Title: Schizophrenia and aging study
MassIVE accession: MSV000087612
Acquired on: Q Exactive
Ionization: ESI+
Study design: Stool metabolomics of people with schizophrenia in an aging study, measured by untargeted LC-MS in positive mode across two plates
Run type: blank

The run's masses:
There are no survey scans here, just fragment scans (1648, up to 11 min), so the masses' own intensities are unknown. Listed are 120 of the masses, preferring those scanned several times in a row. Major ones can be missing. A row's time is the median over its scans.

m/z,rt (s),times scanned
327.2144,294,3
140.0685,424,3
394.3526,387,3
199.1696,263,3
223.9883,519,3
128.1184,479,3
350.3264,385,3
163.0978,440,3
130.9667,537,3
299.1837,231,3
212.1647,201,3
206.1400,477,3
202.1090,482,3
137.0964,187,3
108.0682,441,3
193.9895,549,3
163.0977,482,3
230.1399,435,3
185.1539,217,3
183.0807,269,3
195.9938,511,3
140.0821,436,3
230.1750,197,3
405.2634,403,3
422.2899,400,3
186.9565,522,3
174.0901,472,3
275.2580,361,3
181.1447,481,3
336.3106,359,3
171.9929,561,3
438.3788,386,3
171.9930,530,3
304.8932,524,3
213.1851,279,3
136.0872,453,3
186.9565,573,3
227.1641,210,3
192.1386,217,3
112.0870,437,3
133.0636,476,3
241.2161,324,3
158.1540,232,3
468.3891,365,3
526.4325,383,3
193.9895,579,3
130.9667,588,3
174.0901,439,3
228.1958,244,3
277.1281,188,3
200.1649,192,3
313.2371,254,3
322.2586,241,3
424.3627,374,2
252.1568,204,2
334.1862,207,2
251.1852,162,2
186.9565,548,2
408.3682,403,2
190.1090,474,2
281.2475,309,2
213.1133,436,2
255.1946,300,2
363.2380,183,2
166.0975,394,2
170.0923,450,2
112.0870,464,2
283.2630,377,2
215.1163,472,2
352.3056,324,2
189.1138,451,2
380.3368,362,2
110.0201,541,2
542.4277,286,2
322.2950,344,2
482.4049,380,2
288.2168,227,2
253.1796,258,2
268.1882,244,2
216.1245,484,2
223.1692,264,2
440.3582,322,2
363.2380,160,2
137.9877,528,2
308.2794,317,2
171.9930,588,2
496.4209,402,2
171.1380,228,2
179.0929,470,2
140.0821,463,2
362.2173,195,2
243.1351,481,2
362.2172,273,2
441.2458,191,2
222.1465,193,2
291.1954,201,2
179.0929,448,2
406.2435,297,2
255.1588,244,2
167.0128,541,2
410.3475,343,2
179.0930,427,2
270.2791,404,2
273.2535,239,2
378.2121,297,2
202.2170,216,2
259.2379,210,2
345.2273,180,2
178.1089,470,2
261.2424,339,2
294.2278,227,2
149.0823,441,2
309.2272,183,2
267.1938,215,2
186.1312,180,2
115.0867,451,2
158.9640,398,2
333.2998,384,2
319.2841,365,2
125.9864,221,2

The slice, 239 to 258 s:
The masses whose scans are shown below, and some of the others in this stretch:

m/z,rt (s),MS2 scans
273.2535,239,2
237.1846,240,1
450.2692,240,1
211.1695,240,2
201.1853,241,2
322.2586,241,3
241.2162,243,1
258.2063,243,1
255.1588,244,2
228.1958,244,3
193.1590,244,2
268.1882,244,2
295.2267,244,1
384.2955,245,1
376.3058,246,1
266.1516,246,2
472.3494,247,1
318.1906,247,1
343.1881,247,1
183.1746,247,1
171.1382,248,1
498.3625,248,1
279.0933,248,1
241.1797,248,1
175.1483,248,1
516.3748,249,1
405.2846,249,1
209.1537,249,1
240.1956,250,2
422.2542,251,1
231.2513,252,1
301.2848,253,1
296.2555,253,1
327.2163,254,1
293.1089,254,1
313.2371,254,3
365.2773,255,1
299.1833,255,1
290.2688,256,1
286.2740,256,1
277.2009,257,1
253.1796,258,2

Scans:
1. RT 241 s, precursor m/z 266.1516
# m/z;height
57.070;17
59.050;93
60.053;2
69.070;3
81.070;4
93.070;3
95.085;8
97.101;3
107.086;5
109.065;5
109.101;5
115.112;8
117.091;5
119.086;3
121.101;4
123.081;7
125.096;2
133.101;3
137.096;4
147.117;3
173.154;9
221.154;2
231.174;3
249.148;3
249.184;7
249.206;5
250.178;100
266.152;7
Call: C13H25KNO2+; most likely C13H25NO2 as [M+K]+. No structure assigned. Another ion of the same compound would help confirm this.
Fragment ions: 57.070 C4H9+; 59.050 C3H7O+; 95.085 C7H11+ (loss of C6H14KNO2); 107.086 C8H11+; 109.065 C7H9O+; 109.101 C8H13+ (loss of C5H12KNO2); 115.112 C7H15O+ (loss of C6H10KNO); 117.091 C6H13O2+ (loss of C7H12KN); 123.081 C8H11O+; 173.154 C10H21O2+ (loss of C3H4KN); 266.152 C13H25KNO2+ precursor

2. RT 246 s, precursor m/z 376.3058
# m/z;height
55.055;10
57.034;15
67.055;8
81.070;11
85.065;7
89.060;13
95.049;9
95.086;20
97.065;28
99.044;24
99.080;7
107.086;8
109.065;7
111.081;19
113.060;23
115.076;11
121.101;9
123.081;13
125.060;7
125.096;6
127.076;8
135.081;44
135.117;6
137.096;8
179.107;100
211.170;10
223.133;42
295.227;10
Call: Best ion formula, uncertain: C20H42NO5+. Another ion of the same compound would help confirm this.
Fragment ions: 55.055 C4H7+; 57.034 C3H5O+; 67.055 C5H7+; 81.070 C6H9+; 85.065 C5H9O+; 95.049 C6H7O+; 95.086 C7H11+; 97.065 C6H9O+; 99.044 C5H7O2+; 99.080 C6H11O+; 107.086 C8H11+; 109.065 C7H9O+; 111.081 C7H11O+; 113.060 C6H9O2+; 115.076 C6H11O2+; 121.101 C9H13+; 123.081 C8H11O+; 125.060 C7H9O2+; 125.096 C8H13O+; 127.076 C7H11O2+; 135.081 C9H11O+; 135.117 C10H15+; 137.096 C9H13O+; 179.107 C11H15O2+; 295.227 C18H31O3+

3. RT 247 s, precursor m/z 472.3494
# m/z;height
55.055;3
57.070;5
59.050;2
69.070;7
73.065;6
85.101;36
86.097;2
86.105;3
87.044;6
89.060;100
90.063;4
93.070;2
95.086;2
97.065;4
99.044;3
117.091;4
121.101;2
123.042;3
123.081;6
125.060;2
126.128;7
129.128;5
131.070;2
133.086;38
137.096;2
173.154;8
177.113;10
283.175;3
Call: [M+NH4]+ of C22H46O9; best candidate, uncertain: CCCCCCOCCOCCOCCOCCOCCOCCOCCOCCO.
Fragment ions: 57.070 C4H9+; 69.070 C5H9+; 73.065 C4H9O+; 85.101 C6H13+; 87.044 C4H7O2+; 89.060 C4H9O2+; 123.081 C8H11O+; 129.128 C8H17O+; 133.086 C6H13O3+; 173.154 C10H21O2+; 177.113 C8H17O4+
Possible structures for C22H46O9 [M+NH4]+ (probability): CCCCCCOCCOCCOCCOCCOCCOCCOCCOCCO: 0.57; CCC(C)CCOCCOCCOCCOCCOCCOCCOCCOCCO: 0.08; other: 0.35

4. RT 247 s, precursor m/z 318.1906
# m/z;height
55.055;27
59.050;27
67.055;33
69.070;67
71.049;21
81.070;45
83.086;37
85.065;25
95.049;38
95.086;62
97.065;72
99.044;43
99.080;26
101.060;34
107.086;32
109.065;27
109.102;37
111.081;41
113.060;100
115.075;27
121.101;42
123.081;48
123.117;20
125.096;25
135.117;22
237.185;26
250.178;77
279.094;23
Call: C15H28NO6+; most likely C15H24O6 as [M+NH4]+. No structure assigned.
Fragment ions: 55.055 C4H7+; 59.050 C3H7O+; 67.055 C5H7+; 69.070 C5H9+; 71.049 C4H7O+; 81.070 C6H9+; 83.086 C6H11+; 85.065 C5H9O+; 95.049 C6H7O+; 95.086 C7H11+; 97.065 C6H9O+; 99.044 C5H7O2+; 99.080 C6H11O+; 101.060 C5H9O2+; 107.086 C8H11+; 109.065 C7H9O+; 109.102 C8H13+; 111.081 C7H11O+; 113.060 C6H9O2+; 115.075 C6H11O2+; 121.101 C9H13+ (loss of C6H15NO6); 123.081 C8H11O+ (loss of C7H17NO5); 123.117 C9H15+ (loss of C6H13NO6); 125.096 C8H13O+ (loss of C7H15NO5); 135.117 C10H15+ (loss of C5H13NO6)

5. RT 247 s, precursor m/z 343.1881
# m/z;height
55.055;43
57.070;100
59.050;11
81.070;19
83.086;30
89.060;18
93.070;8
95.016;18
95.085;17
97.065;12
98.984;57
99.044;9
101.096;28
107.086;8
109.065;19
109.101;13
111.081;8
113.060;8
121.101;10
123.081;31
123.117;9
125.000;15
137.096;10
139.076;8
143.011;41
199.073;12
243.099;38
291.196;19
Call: C16H32KO5+; most likely C16H32O5 as [M+K]+. No structure assigned. Likely class: Fatty Acyls. Another ion of the same compound would help confirm this.
Fragment ions: 55.055 C4H7+; 57.070 C4H9+; 59.050 C3H7O+; 81.070 C6H9+; 83.086 C6H11+; 89.060 C4H9O2+; 93.070 C7H9+; 95.085 C7H11+; 97.065 C6H9O+; 98.984 C2H4KO2+; 99.044 C5H7O2+; 101.096 C6H13O+; 107.086 C8H11+; 109.065 C7H9O+; 109.101 C8H13+; 111.081 C7H11O+; 113.060 C6H9O2+; 121.101 C9H13+; 123.081 C8H11O+; 123.117 C9H15+; 125.000 C4H6KO2+; 137.096 C9H13O+; 139.076 C8H11O2+; 143.011 C4H8KO3+; 199.073 C8H16KO3+ (loss of C8H16O2); 243.099 C10H20KO4+ (loss of C6H12O)

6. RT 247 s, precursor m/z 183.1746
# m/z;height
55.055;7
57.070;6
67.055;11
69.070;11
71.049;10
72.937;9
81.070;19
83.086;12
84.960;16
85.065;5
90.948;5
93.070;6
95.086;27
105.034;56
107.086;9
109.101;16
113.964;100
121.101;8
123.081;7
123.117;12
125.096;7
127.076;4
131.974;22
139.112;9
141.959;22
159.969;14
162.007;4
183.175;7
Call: C12H23O+; most likely C12H22O as [M+H]+. No structure assigned. Some main peaks are unassigned, so the spectrum may be mixed.

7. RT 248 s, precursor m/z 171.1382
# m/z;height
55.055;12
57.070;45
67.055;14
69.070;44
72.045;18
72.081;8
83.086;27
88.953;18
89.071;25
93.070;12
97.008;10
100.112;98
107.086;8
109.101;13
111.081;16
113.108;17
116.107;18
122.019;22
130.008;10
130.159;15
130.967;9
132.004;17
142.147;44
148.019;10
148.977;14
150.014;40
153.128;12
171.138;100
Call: Best ion formula, uncertain: C10H19O2+. This scan alone may not settle the call. Some main peaks are unassigned, so the spectrum may be mixed.

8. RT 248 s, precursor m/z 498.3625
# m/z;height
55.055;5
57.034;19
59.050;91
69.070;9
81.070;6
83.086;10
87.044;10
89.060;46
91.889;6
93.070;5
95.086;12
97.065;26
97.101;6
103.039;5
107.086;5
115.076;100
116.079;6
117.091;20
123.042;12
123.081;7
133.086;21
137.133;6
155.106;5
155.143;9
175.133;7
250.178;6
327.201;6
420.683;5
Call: C24H52NO9+; most likely C24H48O9 as [M+NH4]+. No structure assigned.
Fragment ions: 55.055 C4H7+; 57.034 C3H5O+; 59.050 C3H7O+; 69.070 C5H9+; 81.070 C6H9+; 83.086 C6H11+; 87.044 C4H7O2+; 89.060 C4H9O2+; 93.070 C7H9+; 95.086 C7H11+; 97.065 C6H9O+; 97.101 C7H13+; 103.039 C4H7O3+; 107.086 C8H11+; 115.076 C6H11O2+; 117.091 C6H13O2+; 123.081 C8H11O+; 133.086 C6H13O3+; 137.133 C10H17+; 155.106 C9H15O2+; 155.143 C10H19O+; 175.133 C9H19O3+; 327.201 C14H31O8+ (loss of C10H21NO)

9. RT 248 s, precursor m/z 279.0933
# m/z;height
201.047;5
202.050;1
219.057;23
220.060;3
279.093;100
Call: Best ion formula, uncertain: C18H16OP+.

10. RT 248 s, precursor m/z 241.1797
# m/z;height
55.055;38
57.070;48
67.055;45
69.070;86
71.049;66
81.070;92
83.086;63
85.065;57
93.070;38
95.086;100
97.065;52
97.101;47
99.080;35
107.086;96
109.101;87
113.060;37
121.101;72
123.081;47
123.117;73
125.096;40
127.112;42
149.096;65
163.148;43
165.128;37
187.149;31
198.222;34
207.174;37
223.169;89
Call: C14H25O3+; most likely C14H24O3 as [M+H]+. No structure assigned.
Fragment ions: 55.055 C4H7+ (loss of C10H18O3); 57.070 C4H9+ (loss of C10H16O3); 67.055 C5H7+ (loss of C9H18O3); 69.070 C5H9+ (loss of C9H16O3); 71.049 C4H7O+ (loss of C10H18O2); 81.070 C6H9+ (loss of C8H16O3); 83.086 C6H11+ (loss of C8H14O3); 85.065 C5H9O+ (loss of C9H16O2); 93.070 C7H9+ (loss of C7H16O3); 95.086 C7H11+ (loss of C7H14O3); 97.065 C6H9O+ (loss of C8H16O2); 97.101 C7H13+ (loss of C7H12O3); 99.080 C6H11O+ (loss of C8H14O2); 107.086 C8H11+ (loss of C6H14O3); 109.101 C8H13+ (loss of C6H12O3); 113.060 C6H9O2+ (loss of C8H16O); 121.101 C9H13+ (loss of C5H12O3); 123.081 C8H11O+ (loss of C6H14O2); 123.117 C9H15+ (loss of C5H10O3); 125.096 C8H13O+ (loss of C6H12O2); 127.112 C8H15O+ (loss of C6H10O2); 163.148 C12H19+ (loss of C2H6O3); 165.128 C11H17O+ (loss of C3H8O2); 187.149 C14H19+ (loss of 3 H2O); 223.169 C14H23O2+ (loss of H2O)
Possible structures for C14H24O3 [M+H]+ (probability): CC(=O)CCCCCCCC(=O)CCC(C)=O (in silico): 0.09; tetradecane-2,6,13-trione, CC(=O)CCCCCCC(=O)CCCC(C)=O: 0.06; tetradecane-2,5,8-trione, CCCCCCC(=O)CCC(=O)CCC(C)=O: 0.03; other: 0.82

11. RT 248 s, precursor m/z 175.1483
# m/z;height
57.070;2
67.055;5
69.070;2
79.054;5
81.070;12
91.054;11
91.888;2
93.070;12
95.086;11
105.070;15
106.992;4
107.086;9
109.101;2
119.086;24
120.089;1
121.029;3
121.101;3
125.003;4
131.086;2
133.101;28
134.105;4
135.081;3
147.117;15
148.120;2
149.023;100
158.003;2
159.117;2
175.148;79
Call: Best ion formula, uncertain: C13H19+. This scan alone may not settle the call.
Fragment ions: 67.055 C5H7+ (loss of C8H12); 79.054 C6H7+ (loss of C7H12); 81.070 C6H9+ (loss of C7H10); 91.054 C7H7+ (loss of C6H12); 93.070 C7H9+ (loss of C6H10); 95.086 C7H11+ (loss of C6H8); 105.070 C8H9+ (loss of C5H10); 107.086 C8H11+ (loss of C5H8); 119.086 C9H11+ (loss of C4H8); 133.101 C10H13+ (loss of C3H6); 147.117 C11H15+ (loss of C2H4); 175.148 C13H19+ precursor

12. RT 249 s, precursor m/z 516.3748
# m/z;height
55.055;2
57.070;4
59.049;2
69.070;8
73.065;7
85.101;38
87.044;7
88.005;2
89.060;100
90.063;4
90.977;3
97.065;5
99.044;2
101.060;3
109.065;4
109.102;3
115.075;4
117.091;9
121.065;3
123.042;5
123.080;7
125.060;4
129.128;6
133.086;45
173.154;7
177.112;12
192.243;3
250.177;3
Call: C24H54NO10+; most likely C24H50O10 as [M+NH4]+. No structure assigned. Likely class: Organooxygen compounds.
Fragment ions: 57.070 C4H9+; 69.070 C5H9+; 73.065 C4H9O+; 85.101 C6H13+; 87.044 C4H7O2+; 89.060 C4H9O2+; 97.065 C6H9O+; 115.075 C6H11O2+; 117.091 C6H13O2+; 123.080 C8H11O+; 129.128 C8H17O+; 133.086 C6H13O3+; 173.154 C10H21O2+; 177.112 C8H17O4+
Possible structures for C24H50O10 [M+NH4]+ (probability): CCCCCCOCCOCCOCCOCCOCCOCCOCCOCCOCCO: 0.47; CCC(C)CCOCCOCCOCCOCCOCCOCCOCCOCCOCCO (in silico): 0.03; other: 0.50

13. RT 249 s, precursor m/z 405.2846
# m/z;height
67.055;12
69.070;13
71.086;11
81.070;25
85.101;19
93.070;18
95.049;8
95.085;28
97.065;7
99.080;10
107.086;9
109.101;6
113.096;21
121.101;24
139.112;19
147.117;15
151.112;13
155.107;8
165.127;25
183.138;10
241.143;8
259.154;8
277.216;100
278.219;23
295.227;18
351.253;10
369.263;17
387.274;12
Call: A weak lead: MG 18:1;O3, C21H40O7, [M+H]+.
Fragment ions: 67.055 C5H7+; 69.070 C5H9+; 71.086 C5H11+; 81.070 C6H9+; 85.101 C6H13+; 93.070 C7H9+; 95.049 C6H7O+; 95.085 C7H11+; 97.065 C6H9O+; 99.080 C6H11O+; 107.086 C8H11+; 109.101 C8H13+; 113.096 C7H13O+; 121.101 C9H13+; 139.112 C9H15O+; 147.117 C11H15+; 151.112 C10H15O+; 155.107 C9H15O2+; 165.127 C11H17O+; 183.138 C11H19O2+; 259.154 C13H23O5+ (loss of C8H18O2); 277.216 C18H29O2+; 295.227 C18H31O3+; 351.253 C21H35O4+ (loss of 3 H2O); 369.263 C21H37O5+ (loss of 2 H2O); 387.274 C21H39O6+ (loss of H2O)

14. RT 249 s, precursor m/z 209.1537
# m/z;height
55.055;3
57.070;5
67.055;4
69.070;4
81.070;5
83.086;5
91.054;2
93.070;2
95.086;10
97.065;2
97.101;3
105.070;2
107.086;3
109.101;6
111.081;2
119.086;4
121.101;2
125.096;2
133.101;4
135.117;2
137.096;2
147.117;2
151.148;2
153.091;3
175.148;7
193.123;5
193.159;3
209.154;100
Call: C13H21O2+; most likely C13H20O2 as [M+H]+. No structure assigned.
Fragment ions: 55.055 C4H7+ (loss of C9H14O2); 57.070 C4H9+ (loss of C9H12O2); 67.055 C5H7+ (loss of C8H14O2); 69.070 C5H9+ (loss of C8H12O2); 81.070 C6H9+ (loss of C7H12O2); 83.086 C6H11+ (loss of C7H10O2); 91.054 C7H7+ (loss of C6H14O2); 93.070 C7H9+ (loss of C6H12O2); 95.086 C7H11+ (loss of C6H10O2); 97.065 C6H9O+ (loss of C7H12O); 97.101 C7H13+ (loss of C6H8O2); 105.070 C8H9+ (loss of C5H12O2); 107.086 C8H11+ (loss of C5H10O2); 109.101 C8H13+ (loss of C5H8O2); 111.081 C7H11O+ (loss of C6H10O); 119.086 C9H11+ (loss of C4H10O2); 121.101 C9H13+ (loss of C4H8O2); 125.096 C8H13O+ (loss of C5H8O); 133.101 C10H13+ (loss of C3H8O2); 135.117 C10H15+ (loss of C3H6O2); 137.096 C9H13O+ (loss of C4H8O); 147.117 C11H15+ (loss of C2H6O2); 151.148 C11H19+ (loss of C2H2O2); 153.091 C9H13O2+ (loss of C4H8); 193.123 C12H17O2+ (loss of CH4); 209.154 C13H21O2+ precursor

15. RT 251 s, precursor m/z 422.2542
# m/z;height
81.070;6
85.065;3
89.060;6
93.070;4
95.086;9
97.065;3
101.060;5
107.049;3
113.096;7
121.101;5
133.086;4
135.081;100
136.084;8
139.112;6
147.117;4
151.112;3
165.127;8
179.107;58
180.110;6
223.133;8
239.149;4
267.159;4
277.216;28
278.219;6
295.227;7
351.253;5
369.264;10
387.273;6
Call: C23H36NO6+; most likely C23H32O6 as [M+NH4]+. No structure assigned.
Fragment ions: 81.070 C6H9+; 93.070 C7H9+; 95.086 C7H11+; 101.060 C5H9O2+; 113.096 C7H13O+; 121.101 C9H13+; 135.081 C9H11O+; 139.112 C9H15O+; 147.117 C11H15+; 165.127 C11H17O+; 179.107 C11H15O2+; 223.133 C13H19O3+ (loss of C10H17NO3); 239.149 C10H23O6+ (loss of C13H13N); 267.159 C15H23O4+ (loss of C8H13NO2); 277.216 C18H29O2+ (loss of C5H7NO4); 295.227 C18H31O3+ (loss of C5H5NO3); 351.253 C21H35O4+ (loss of C2HNO2)

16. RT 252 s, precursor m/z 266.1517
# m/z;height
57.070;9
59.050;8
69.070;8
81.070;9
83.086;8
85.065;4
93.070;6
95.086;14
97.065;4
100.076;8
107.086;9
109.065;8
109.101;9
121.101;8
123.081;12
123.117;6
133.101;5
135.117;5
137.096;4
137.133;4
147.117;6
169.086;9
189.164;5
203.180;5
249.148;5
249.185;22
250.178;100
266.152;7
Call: Best ion formula, uncertain: C13H25KNO2+. Another ion of the same compound would help confirm this. Some main peaks are unassigned, so the spectrum may be mixed.

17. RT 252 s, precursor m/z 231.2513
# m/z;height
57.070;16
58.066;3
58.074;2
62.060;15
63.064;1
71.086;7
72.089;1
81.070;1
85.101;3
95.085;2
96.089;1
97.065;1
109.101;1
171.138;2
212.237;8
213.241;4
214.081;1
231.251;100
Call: Best ion formula, uncertain: C14H32NO+. What was isolated is the M+1 isotope of that ion.

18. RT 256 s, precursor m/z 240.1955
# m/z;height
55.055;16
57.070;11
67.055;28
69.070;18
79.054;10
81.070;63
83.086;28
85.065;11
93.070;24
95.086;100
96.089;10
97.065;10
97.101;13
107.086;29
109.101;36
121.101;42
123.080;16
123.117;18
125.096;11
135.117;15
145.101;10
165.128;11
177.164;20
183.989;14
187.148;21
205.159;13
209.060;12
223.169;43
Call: Composition C14H26NO2+; not identified further.
Fragment ions: 55.055 C4H7+ (loss of C10H19NO2); 57.070 C4H9+ (loss of C10H17NO2); 67.055 C5H7+ (loss of C9H19NO2); 69.070 C5H9+ (loss of C9H17NO2); 79.054 C6H7+ (loss of C8H19NO2); 81.070 C6H9+ (loss of C8H17NO2); 83.086 C6H11+ (loss of C8H15NO2); 85.065 C5H9O+ (loss of C9H17NO); 93.070 C7H9+ (loss of C7H17NO2); 95.086 C7H11+ (loss of C7H15NO2); 97.065 C6H9O+ (loss of C8H17NO); 97.101 C7H13+ (loss of C7H13NO2); 107.086 C8H11+ (loss of C6H15NO2); 109.101 C8H13+ (loss of C6H13NO2); 121.101 C9H13+ (loss of C5H13NO2); 123.080 C8H11O+ (loss of C6H15NO); 123.117 C9H15+ (loss of C5H11NO2); 125.096 C8H13O+ (loss of C6H13NO); 135.117 C10H15+ (loss of C4H11NO2); 145.101 C11H13+; 165.128 C11H17O+ (loss of C3H9NO); 177.164 C13H21+ (loss of CH5NO2); 187.148 C14H19+ (loss of 2 H2O + NH3); 205.159 C14H21O+ (loss of H2O + NH3); 223.169 C14H23O2+ (loss of NH3)

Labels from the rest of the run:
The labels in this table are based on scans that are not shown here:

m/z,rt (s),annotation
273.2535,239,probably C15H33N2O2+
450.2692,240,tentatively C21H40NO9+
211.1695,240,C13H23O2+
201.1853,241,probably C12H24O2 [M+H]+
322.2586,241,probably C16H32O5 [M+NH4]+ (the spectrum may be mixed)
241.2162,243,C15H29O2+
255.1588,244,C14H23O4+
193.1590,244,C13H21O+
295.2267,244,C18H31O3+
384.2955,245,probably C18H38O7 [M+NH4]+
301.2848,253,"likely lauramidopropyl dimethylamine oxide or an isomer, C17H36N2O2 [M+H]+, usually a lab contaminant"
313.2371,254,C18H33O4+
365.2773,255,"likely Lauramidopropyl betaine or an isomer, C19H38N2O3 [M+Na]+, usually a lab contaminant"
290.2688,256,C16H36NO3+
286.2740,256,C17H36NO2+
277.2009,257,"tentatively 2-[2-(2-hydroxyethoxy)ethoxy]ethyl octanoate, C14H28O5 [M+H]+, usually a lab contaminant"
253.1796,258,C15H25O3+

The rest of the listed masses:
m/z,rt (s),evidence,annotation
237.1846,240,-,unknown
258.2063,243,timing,probably [M+NH4]+ of the molecule that gives 241.1797 (C14H24O3)
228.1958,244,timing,probably [M+H]+ of the molecule that gives 266.1516 (C13H25NO2)
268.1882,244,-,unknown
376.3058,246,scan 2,tentatively C20H42NO5+
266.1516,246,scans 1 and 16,probably C13H25NO2 [M+K]+
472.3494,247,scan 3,"tentatively CCCCCCOCCOCCOCCOCCOCCOCCOCCOCCO, C22H46O9 [M+NH4]+, usually a lab contaminant"
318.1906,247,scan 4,probably C15H24O6 [M+NH4]+
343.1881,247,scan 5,probably C16H32O5 [M+K]+
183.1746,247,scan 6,probably C12H22O [M+H]+ (the spectrum may be mixed)
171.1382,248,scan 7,tentatively C10H19O2+ (the spectrum may be mixed)
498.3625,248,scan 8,probably C24H48O9 [M+NH4]+
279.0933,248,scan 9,tentatively C18H16OP+
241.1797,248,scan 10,probably C14H24O3 [M+H]+
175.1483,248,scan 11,tentatively C13H19+
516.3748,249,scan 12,probably C24H50O10 [M+NH4]+
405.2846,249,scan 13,"tentatively MG 18:1;O3, C21H40O7 [M+H]+"
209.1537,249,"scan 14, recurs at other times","probably C13H20O2 [M+H]+ (perhaps background, or a peak's tail)"
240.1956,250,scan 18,C14H26NO2+
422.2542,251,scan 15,probably C23H32O6 [M+NH4]+
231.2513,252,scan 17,perhaps an isotope peak of C14H32NO+
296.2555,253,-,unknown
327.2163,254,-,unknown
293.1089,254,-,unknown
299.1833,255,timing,"probably [M+Na]+ of the molecule that gives 277.2009 (tentatively 2-[2-(2-hydroxyethoxy)ethoxy]ethyl octanoate), usually a lab contaminant"

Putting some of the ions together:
- At 246 s, 2 masses probably come from one molecule, C13H25NO2: 266.1516 [M+K]+ and 228.1958 [M+H]+.
- At 248 s, 2 masses probably come from one molecule, C14H24O3: 241.1797 [M+H]+ and 258.2063 [M+NH4]+.
- At 257 s, 2 masses probably come from one molecule, tentatively 2-[2-(2-hydroxyethoxy)ethoxy]ethyl octanoate (C14H28O5), usually a lab contaminant: 277.2009 [M+H]+ and 299.1833 [M+Na]+.